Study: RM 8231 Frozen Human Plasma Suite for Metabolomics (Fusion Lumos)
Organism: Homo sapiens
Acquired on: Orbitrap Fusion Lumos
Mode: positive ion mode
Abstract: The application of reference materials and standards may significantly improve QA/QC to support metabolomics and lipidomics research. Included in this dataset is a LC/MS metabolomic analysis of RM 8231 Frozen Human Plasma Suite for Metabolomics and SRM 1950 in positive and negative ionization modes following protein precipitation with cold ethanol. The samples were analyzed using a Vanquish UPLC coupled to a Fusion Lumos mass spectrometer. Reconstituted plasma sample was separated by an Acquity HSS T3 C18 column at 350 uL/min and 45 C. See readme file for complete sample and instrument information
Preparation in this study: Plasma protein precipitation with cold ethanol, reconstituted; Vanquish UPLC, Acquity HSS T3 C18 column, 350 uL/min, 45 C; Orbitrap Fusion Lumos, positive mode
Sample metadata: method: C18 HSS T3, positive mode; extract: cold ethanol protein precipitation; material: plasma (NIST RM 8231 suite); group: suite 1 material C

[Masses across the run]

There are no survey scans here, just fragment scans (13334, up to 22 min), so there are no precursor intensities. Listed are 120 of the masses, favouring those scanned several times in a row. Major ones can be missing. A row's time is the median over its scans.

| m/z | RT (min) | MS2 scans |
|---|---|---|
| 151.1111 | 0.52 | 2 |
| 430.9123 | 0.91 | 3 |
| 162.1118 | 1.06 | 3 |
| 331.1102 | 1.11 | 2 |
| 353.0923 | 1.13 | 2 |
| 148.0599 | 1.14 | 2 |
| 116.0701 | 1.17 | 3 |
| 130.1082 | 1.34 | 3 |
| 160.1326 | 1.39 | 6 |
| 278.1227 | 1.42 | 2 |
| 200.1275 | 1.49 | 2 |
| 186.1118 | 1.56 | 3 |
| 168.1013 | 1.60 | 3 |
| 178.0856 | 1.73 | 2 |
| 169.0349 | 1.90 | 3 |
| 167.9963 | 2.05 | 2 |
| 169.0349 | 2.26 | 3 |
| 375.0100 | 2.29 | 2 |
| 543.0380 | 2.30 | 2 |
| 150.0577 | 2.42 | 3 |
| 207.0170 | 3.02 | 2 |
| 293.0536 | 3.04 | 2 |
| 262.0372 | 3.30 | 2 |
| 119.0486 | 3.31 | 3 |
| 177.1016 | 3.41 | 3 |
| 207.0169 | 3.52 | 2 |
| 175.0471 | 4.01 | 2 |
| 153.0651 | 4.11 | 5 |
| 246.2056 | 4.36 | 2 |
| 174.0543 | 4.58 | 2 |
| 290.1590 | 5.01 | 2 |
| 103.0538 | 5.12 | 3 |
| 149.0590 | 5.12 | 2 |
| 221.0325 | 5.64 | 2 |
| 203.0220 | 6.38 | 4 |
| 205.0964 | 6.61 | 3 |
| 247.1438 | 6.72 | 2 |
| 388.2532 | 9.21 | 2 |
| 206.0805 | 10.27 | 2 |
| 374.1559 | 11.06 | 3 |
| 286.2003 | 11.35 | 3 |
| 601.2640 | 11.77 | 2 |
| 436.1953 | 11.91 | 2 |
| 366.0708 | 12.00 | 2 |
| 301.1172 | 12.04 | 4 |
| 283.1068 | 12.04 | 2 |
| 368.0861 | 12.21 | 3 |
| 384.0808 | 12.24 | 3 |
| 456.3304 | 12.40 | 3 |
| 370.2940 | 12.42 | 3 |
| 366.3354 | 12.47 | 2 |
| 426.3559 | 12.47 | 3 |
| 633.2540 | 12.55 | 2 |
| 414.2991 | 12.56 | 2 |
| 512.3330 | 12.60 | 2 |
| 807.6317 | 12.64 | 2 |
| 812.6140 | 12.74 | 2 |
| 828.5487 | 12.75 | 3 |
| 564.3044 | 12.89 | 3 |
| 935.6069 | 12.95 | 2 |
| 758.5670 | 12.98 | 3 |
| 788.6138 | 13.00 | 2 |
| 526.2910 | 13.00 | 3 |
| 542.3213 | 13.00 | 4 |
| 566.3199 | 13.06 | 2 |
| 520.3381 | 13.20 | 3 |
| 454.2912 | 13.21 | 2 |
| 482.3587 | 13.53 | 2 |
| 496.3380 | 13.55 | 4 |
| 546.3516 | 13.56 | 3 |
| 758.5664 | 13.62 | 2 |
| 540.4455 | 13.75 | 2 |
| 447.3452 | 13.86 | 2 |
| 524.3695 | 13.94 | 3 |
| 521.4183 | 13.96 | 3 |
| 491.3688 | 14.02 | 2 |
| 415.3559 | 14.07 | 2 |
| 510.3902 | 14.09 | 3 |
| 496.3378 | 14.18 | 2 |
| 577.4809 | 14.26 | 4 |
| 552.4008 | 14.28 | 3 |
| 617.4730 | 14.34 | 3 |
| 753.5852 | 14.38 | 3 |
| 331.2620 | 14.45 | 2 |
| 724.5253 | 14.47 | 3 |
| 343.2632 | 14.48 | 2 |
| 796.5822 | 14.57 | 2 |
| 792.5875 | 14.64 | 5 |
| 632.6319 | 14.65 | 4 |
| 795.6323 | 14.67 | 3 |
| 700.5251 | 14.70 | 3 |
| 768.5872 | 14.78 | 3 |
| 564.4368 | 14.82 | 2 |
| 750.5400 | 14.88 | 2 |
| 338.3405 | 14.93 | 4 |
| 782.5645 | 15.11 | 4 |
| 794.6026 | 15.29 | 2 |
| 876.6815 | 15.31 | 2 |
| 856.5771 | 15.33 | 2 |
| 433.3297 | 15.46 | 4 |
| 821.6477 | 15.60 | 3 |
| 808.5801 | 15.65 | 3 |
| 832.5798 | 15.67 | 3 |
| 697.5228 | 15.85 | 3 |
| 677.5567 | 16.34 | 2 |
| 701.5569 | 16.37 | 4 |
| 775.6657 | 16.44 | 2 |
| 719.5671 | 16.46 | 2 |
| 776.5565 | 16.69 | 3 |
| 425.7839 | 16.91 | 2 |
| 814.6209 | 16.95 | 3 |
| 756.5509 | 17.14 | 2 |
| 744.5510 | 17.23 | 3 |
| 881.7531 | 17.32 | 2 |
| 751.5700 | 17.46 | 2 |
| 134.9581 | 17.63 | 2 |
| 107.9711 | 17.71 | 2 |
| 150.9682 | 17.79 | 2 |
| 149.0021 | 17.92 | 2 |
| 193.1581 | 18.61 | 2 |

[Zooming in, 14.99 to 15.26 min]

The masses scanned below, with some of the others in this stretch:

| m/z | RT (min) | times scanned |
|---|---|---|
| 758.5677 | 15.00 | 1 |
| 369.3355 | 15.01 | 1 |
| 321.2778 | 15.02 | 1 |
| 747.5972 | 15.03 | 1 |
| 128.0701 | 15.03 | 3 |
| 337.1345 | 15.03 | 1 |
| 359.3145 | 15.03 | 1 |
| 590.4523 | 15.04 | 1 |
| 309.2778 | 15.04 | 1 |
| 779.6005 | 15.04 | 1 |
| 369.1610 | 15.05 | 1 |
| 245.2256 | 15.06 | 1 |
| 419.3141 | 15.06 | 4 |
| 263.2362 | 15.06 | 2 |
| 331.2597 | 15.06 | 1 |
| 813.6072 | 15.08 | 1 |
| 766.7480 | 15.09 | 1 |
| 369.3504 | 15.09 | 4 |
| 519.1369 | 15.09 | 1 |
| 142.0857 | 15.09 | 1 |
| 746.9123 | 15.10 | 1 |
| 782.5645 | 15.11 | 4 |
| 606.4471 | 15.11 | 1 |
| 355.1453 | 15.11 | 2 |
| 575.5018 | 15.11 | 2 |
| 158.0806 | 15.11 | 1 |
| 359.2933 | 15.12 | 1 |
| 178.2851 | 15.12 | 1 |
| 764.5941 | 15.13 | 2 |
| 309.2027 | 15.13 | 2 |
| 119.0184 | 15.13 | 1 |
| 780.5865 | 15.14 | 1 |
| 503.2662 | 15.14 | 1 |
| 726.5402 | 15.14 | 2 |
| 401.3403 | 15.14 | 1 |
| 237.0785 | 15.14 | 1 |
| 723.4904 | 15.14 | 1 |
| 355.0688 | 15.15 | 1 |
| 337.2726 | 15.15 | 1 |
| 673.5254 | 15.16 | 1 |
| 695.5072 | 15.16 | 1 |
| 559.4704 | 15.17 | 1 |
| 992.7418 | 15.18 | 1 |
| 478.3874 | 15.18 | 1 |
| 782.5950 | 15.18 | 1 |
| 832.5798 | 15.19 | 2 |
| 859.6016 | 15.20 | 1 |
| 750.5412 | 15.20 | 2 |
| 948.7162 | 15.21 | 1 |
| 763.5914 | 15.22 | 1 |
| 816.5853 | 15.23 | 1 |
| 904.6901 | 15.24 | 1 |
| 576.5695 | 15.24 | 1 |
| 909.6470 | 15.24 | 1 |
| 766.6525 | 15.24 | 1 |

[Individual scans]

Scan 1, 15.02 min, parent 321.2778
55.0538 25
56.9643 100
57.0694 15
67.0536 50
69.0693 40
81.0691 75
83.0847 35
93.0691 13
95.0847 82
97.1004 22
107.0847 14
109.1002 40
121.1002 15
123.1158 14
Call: Ion formula C21H37O2+; adduct and structure open. Likely class: Fatty Acyls.
Fragment ions: m/z 55.0538 C4H7+; m/z 57.0694 C4H9+; m/z 67.0536 C5H7+; m/z 69.0693 C5H9+; m/z 81.0691 C6H9+; m/z 83.0847 C6H11+; m/z 93.0691 C7H9+; m/z 95.0847 C7H11+; m/z 97.1004 C7H13+; m/z 107.0847 C8H11+; m/z 109.1002 C8H13+; m/z 121.1002 C9H13+; m/z 123.1158 C9H15+ (loss of C12H22O2)

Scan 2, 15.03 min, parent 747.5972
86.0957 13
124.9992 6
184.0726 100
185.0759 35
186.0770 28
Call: Tentative formulas, best first: C41H84N2O7P+ 0.19. By mass alone: 86.0957 C5H12N+.

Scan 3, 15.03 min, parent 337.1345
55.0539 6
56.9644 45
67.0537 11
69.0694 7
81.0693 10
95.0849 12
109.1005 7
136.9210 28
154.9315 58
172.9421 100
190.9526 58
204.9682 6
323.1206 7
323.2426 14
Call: By mass alone: 109.1005 C8H13+, 95.0849 C7H11+, 81.0693 C6H9+, 69.0694 C5H9+, 67.0537 C5H7+, 55.0539 C4H7+.

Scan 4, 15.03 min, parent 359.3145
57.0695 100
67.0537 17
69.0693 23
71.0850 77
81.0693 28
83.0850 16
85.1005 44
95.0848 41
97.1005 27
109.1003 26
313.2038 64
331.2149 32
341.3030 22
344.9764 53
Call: Probably MG 18:0, C21H42O4, as [M+H]+.
Fragment ions: m/z 57.0695 C4H9+; m/z 67.0537 C5H7+; m/z 69.0693 C5H9+; m/z 71.0850 C5H11+; m/z 81.0693 C6H9+; m/z 83.0850 C6H11+; m/z 85.1005 C6H13+; m/z 95.0848 C7H11+; m/z 97.1005 C7H13+; m/z 109.1003 C8H13+; m/z 341.3030 C21H41O3+ (loss of H2O)

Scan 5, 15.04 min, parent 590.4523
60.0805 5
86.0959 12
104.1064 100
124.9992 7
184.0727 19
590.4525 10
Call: Tentatively the lipid LPC O-24:2 (C32H64NO6P, [M+H]+).
Fragment ions: m/z 60.0805 C3H10N+; m/z 86.0959 C5H12N+; m/z 104.1064 C5H14NO+; m/z 124.9992 C2H6O4P+; m/z 184.0727 C5H15NO4P+; m/z 590.4525 precursor

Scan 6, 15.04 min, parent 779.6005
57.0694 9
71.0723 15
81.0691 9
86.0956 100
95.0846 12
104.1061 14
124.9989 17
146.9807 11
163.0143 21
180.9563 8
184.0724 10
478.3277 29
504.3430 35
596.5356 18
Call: Probably SM 38:2;O2, C43H85N2O6P, as [M+Na]+. This ion alone may not settle the call.
Fragment ions: m/z 57.0694 C4H9+; m/z 81.0691 C6H9+; m/z 86.0956 C5H12N+; m/z 95.0846 C7H11+; m/z 104.1061 C5H14NO+; m/z 146.9807 C2H5NaO4P+; m/z 504.3430 C26H51NO6P+; m/z 596.5356 C40H70NO2+

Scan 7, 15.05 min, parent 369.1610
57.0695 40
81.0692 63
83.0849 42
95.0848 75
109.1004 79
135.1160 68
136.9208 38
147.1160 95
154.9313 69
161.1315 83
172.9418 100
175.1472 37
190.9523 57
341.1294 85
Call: Neutral losses: C2H4 to 341.1294. By mass alone: 161.1315 C12H17+, 147.1160 C11H15+, 135.1160 C10H15+, 109.1004 C8H13+, 95.0848 C7H11+, 83.0849 C6H11+, 81.0692 C6H9+, 57.0695 C4H9+.

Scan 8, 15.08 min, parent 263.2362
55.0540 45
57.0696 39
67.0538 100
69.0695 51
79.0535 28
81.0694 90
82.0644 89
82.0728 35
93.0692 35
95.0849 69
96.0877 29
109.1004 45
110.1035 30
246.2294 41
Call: Ion formula C18H31O+; adduct and structure open.
Fragment ions: m/z 55.0540 C4H7+; m/z 57.0696 C4H9+; m/z 67.0538 C5H7+ (loss of C13H24O); m/z 69.0695 C5H9+ (loss of C13H22O); m/z 79.0535 C6H7+ (loss of C12H24O); m/z 81.0694 C6H9+ (loss of C12H22O); m/z 93.0692 C7H9+ (loss of C11H22O); m/z 95.0849 C7H11+ (loss of C11H20O); m/z 109.1004 C8H13+ (loss of C10H18O)

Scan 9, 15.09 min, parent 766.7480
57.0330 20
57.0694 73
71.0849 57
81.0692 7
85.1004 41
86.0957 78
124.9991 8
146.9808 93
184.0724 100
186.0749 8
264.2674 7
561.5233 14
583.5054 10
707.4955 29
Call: By mass alone: 86.0957 C5H12N+, 85.1004 C6H13+, 81.0692 C6H9+, 71.0849 C5H11+, 57.0694 C4H9+, 57.0330 C3H5O+.

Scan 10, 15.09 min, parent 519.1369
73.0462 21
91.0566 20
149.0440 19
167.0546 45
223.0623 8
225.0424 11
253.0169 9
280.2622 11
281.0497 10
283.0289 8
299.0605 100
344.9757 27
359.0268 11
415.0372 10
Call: Reads as siloxane background ion.

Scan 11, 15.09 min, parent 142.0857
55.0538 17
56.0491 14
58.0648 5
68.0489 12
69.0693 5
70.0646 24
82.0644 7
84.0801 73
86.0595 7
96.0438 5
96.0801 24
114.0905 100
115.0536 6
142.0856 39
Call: Ion formula C7H12NO2+; adduct and structure open.
Fragment ions: m/z 55.0538 C4H7+ (loss of C3H5NO2); m/z 56.0491 C3H6N+ (loss of C4H6O2); m/z 58.0648 C3H8N+ (loss of C4H4O2); m/z 68.0489 C4H6N+ (loss of C3H6O2); m/z 69.0693 C5H9+ (loss of C2H3NO2); m/z 70.0646 C4H8N+ (loss of C3H4O2); m/z 82.0644 C5H8N+ (loss of C2H4O2); m/z 84.0801 C5H10N+ (loss of C2H2O2); m/z 86.0595 C4H8NO+ (loss of C3H4O); m/z 96.0438 C5H6NO+ (loss of C2H6O); m/z 96.0801 C6H10N+ (loss of CH2O2); m/z 114.0905 C6H12NO+ (loss of CO); m/z 142.0856 precursor

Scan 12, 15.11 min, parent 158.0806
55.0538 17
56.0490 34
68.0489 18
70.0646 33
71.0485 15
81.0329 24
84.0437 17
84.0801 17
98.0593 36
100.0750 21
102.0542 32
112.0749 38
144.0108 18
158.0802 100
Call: Likely formula C7H11NO3 ([M+H]+, ion C7H12NO3+).
Fragment ions: m/z 55.0538 C4H7+ (loss of C3H5NO3); m/z 56.0490 C3H6N+ (loss of C4H6O3); m/z 68.0489 C4H6N+ (loss of C3H6O3); m/z 70.0646 C4H8N+ (loss of C3H4O3); m/z 71.0485 C4H7O+ (loss of C3H5NO2); m/z 81.0329 C5H5O+ (loss of C2H7NO2); m/z 84.0437 C4H6NO+ (loss of C3H6O2); m/z 84.0801 C5H10N+ (loss of C2H2O3); m/z 98.0593 C5H8NO+ (loss of C2H4O2); m/z 100.0750 C5H10NO+ (loss of C2H2O2); m/z 102.0542 C4H8NO2+ (loss of C3H4O); m/z 112.0749 C6H10NO+ (loss of CH2O2); m/z 158.0802 precursor

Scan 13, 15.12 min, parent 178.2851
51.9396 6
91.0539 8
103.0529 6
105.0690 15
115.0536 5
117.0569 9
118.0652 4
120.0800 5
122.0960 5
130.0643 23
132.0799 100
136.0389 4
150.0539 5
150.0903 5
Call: Unknown.

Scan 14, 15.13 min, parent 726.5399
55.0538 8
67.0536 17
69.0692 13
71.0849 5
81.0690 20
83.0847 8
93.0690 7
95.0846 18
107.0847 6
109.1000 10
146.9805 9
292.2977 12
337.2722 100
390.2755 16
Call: Ion formula C41H77NO7P+; adduct and structure open. Likely class: Glycerophospholipids.
Fragment ions: m/z 55.0538 C4H7+; m/z 67.0536 C5H7+; m/z 69.0692 C5H9+; m/z 71.0849 C5H11+; m/z 81.0690 C6H9+; m/z 83.0847 C6H11+; m/z 93.0690 C7H9+; m/z 95.0846 C7H11+; m/z 107.0847 C8H11+; m/z 109.1000 C8H13+; m/z 292.2977 C20H38N+; m/z 337.2722 C21H37O3+; m/z 390.2755 C27H36NO+

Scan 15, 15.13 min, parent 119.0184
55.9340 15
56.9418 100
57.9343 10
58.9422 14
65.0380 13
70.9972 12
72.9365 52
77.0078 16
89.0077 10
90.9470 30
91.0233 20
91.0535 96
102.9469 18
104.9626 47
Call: Reads as inorganic or metal-containing ion. A better scan would help confirm this.

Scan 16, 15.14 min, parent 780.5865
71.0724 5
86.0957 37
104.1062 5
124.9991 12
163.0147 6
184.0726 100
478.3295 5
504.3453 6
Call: Ion formula probably C45H83NO7P+. A better scan would help confirm this.
Fragment ions: m/z 86.0957 C5H12N+; m/z 104.1062 C5H14NO+; m/z 124.9991 C2H6O4P+; m/z 163.0147 C5H8O4P+; m/z 184.0726 C5H15NO4P+

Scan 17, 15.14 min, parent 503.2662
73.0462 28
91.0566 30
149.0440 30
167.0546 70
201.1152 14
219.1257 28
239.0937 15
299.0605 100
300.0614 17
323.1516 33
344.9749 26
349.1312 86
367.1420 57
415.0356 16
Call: Unassigned.

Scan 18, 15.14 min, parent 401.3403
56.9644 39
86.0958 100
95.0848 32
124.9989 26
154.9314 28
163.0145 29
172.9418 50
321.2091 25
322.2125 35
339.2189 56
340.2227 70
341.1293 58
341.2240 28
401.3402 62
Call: By mass alone: 95.0848 C7H11+, 86.0958 C5H12N+.

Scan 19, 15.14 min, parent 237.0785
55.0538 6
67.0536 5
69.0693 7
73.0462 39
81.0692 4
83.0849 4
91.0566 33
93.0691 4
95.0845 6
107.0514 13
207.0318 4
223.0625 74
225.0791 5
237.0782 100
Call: Reads as siloxane background ion.

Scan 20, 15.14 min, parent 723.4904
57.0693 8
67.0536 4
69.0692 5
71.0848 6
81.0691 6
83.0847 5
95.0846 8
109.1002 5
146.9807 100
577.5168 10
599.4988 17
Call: Ion formula probably C39H73NaO8P+. This ion alone may not settle the call.
Fragment ions: m/z 57.0693 C4H9+; m/z 67.0536 C5H7+; m/z 69.0692 C5H9+; m/z 71.0848 C5H11+; m/z 81.0691 C6H9+; m/z 83.0847 C6H11+; m/z 95.0846 C7H11+; m/z 109.1002 C8H13+; m/z 146.9807 C2H5NaO4P+; m/z 577.5168 C37H69O4+ (loss of C2H4NaO4P); m/z 599.4988 C37H68NaO4+ (loss of C2H5O4P)

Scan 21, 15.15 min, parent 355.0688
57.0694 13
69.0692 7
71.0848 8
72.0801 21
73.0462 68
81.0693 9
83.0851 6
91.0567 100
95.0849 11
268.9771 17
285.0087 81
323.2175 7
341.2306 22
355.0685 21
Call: Reads as metal adduct ion.

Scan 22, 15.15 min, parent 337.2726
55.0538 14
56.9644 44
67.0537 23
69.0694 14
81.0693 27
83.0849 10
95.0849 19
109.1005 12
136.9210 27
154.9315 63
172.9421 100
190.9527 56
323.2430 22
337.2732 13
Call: Ion formula C21H37O3+; adduct and structure open. Much of the strong signal is not assigned to this ion.

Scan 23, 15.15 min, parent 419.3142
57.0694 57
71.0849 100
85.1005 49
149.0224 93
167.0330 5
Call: Formula only (level 4): ion C26H43O4+; adduct uncertain.
Fragment ions: m/z 57.0694 C4H9+; m/z 71.0849 C5H11+; m/z 85.1005 C6H13+; m/z 149.0224 C8H5O3+; m/z 167.0330 C8H7O4+

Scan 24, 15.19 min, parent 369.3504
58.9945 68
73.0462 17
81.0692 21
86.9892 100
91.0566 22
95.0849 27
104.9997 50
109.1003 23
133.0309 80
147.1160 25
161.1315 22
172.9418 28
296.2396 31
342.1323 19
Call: Ion formula C27H45+; adduct and structure open. A better scan would help confirm this. Much of the strong signal is not assigned to this ion.

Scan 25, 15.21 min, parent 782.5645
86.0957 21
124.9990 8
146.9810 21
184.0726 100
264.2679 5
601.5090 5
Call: Ion formula C42H82NNaO8P+; adduct and structure open. Likely class: Glycerophospholipids.
Fragment ions: m/z 86.0957 C5H12N+; m/z 146.9810 C2H5NaO4P+

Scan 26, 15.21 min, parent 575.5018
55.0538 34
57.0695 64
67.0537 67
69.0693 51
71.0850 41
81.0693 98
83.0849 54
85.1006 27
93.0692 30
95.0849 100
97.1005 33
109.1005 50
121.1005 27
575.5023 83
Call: Likely formula C37H68O5 ([M+H-H2O]+, ion C37H67O4+). Likely class: Glycerolipids.
Fragment ions: m/z 55.0538 C4H7+; m/z 57.0695 C4H9+; m/z 67.0537 C5H7+; m/z 69.0693 C5H9+; m/z 71.0850 C5H11+; m/z 81.0693 C6H9+; m/z 83.0849 C6H11+; m/z 85.1006 C6H13+; m/z 93.0692 C7H9+; m/z 95.0849 C7H11+; m/z 97.1005 C7H13+; m/z 109.1005 C8H13+; m/z 121.1005 C9H13+; m/z 575.5023 precursor

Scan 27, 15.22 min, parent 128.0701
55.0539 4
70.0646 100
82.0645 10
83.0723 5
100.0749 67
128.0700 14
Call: Ion formula C6H10NO2+; adduct and structure open.
Fragment ions: m/z 55.0539 C4H7+ (loss of C2H3NO2); m/z 70.0646 C4H8N+ (loss of C2H2O2); m/z 82.0645 C5H8N+ (loss of CH2O2); m/z 100.0749 C5H10NO+ (loss of CO); m/z 128.0700 precursor
Candidates for C6H9NO2 [M+H]+, with the chance of each: 5,6,7,7a-tetrahydro-3H-pyrrolo[1,2-c][1,3]oxazol-1-one, O=C1OCN2CCCC12, p=0.21; not listed, p=0.79

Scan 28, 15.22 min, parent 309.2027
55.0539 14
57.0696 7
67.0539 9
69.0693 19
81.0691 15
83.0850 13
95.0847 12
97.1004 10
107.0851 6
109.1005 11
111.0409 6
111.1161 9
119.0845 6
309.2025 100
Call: Likely formula C16H30O4 ([M+Na]+, ion C16H30NaO4+).
Fragment ions: m/z 55.0539 C4H7+; m/z 57.0696 C4H9+; m/z 67.0539 C5H7+; m/z 69.0693 C5H9+; m/z 81.0691 C6H9+; m/z 83.0850 C6H11+; m/z 95.0847 C7H11+; m/z 97.1004 C7H13+; m/z 107.0851 C8H11+; m/z 109.1005 C8H13+; m/z 111.0409 C4H8NaO2+ (loss of C12H22O2); m/z 111.1161 C8H15+ (loss of C8H15NaO4); m/z 119.0845 C9H11+; m/z 309.2025 precursor

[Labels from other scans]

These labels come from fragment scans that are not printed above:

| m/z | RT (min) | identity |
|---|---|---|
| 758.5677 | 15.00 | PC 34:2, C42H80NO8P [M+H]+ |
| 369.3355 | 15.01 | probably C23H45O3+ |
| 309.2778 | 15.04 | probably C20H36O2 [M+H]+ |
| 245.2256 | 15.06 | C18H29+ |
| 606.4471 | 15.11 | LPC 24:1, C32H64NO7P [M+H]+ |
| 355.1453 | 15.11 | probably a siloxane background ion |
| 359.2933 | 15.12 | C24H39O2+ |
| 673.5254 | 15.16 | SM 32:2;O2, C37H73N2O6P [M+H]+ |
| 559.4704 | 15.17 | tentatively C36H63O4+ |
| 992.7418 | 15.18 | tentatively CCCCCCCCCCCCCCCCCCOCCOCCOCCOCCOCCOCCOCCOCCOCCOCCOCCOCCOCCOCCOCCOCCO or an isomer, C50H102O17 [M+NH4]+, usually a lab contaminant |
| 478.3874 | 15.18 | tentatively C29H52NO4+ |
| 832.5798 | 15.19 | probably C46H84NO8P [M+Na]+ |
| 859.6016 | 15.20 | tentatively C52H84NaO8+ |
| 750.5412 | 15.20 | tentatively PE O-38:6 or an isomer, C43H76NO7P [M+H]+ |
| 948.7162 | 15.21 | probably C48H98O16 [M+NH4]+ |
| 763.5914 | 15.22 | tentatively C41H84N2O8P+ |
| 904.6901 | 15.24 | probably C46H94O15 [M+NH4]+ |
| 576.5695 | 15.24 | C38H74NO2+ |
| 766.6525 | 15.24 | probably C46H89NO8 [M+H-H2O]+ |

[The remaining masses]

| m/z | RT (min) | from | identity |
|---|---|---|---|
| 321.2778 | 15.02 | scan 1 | C21H37O2+ |
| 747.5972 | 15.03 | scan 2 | no label |
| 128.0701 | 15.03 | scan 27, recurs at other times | C6H10NO2+ (perhaps background, or a peak's tail) |
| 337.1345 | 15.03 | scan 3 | no label |
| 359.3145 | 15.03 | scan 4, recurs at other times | likely MG 18:0, C21H42O4 [M+H]+ (perhaps background, or a peak's tail) |
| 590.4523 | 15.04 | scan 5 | tentatively LPC O-24:2, C32H64NO6P [M+H]+ |
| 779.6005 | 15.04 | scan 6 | likely SM 38:2;O2, C43H85N2O6P [M+Na]+ |
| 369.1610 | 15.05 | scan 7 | no label |
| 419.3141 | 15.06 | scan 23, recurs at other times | C26H43O4+ (perhaps background, or a peak's tail) |
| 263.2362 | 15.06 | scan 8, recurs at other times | C18H31O+ (perhaps background, or a peak's tail) |
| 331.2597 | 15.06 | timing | probably [M+Na]+ of the molecule that gives 309.2778 (C20H36O2) |
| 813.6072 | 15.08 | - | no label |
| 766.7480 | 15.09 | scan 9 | no label |
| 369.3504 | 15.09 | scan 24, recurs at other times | probably C27H45+ (the spectrum may be mixed) (perhaps background, or a peak's tail) |
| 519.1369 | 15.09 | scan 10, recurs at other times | probably a siloxane background ion (perhaps background, or a peak's tail) |
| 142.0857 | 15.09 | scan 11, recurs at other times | C7H12NO2+ (perhaps background, or a peak's tail) |
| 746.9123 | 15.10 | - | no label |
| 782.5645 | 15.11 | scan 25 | C42H82NNaO8P+ |
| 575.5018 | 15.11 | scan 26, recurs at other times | probably C37H68O5 [M+H-H2O]+ (perhaps background, or a peak's tail) |
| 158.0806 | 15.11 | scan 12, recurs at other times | probably C7H11NO3 [M+H]+ (perhaps background, or a peak's tail) |
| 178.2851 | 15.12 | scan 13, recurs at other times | no label (perhaps background, or a peak's tail) |
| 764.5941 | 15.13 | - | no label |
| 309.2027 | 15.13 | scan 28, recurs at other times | probably C16H30O4 [M+Na]+ (perhaps background, or a peak's tail) |
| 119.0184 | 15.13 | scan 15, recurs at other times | probably an inorganic or metal-containing ion (perhaps background, or a peak's tail) |
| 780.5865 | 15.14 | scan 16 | tentatively C45H83NO7P+ |
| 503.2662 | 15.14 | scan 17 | no label |
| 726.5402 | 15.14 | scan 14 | C41H77NO7P+ |
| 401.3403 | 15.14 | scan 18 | no label |
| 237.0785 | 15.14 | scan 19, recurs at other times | probably a siloxane background ion (perhaps background, or a peak's tail) |
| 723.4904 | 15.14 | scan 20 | tentatively C39H73NaO8P+ |
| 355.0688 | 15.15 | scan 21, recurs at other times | probably a metal adduct ion (perhaps background, or a peak's tail) |
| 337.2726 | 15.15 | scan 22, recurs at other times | probably C21H37O3+ (the spectrum may be mixed) (perhaps background, or a peak's tail) |
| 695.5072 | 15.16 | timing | probably [M+Na]+ of the molecule that gives 673.5254 (SM 32:2;O2) |
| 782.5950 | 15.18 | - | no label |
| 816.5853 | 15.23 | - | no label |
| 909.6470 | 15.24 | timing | probably [M+Na]+ of the molecule that gives 904.6901 (C46H94O15) |

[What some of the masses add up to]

- At 15.04 min, 2 masses probably come from one molecule, C20H36O2: 309.2778 [M+H]+ and 331.2597 [M+Na]+.
- At 15.16 min, 2 masses probably come from one molecule, SM 32:2;O2 (C37H73N2O6P): 673.5254 [M+H]+ and 695.5072 [M+Na]+.
- At 15.24 min, 2 masses probably come from one molecule, C46H94O15: 904.6901 [M+NH4]+ and 909.6470 [M+Na]+.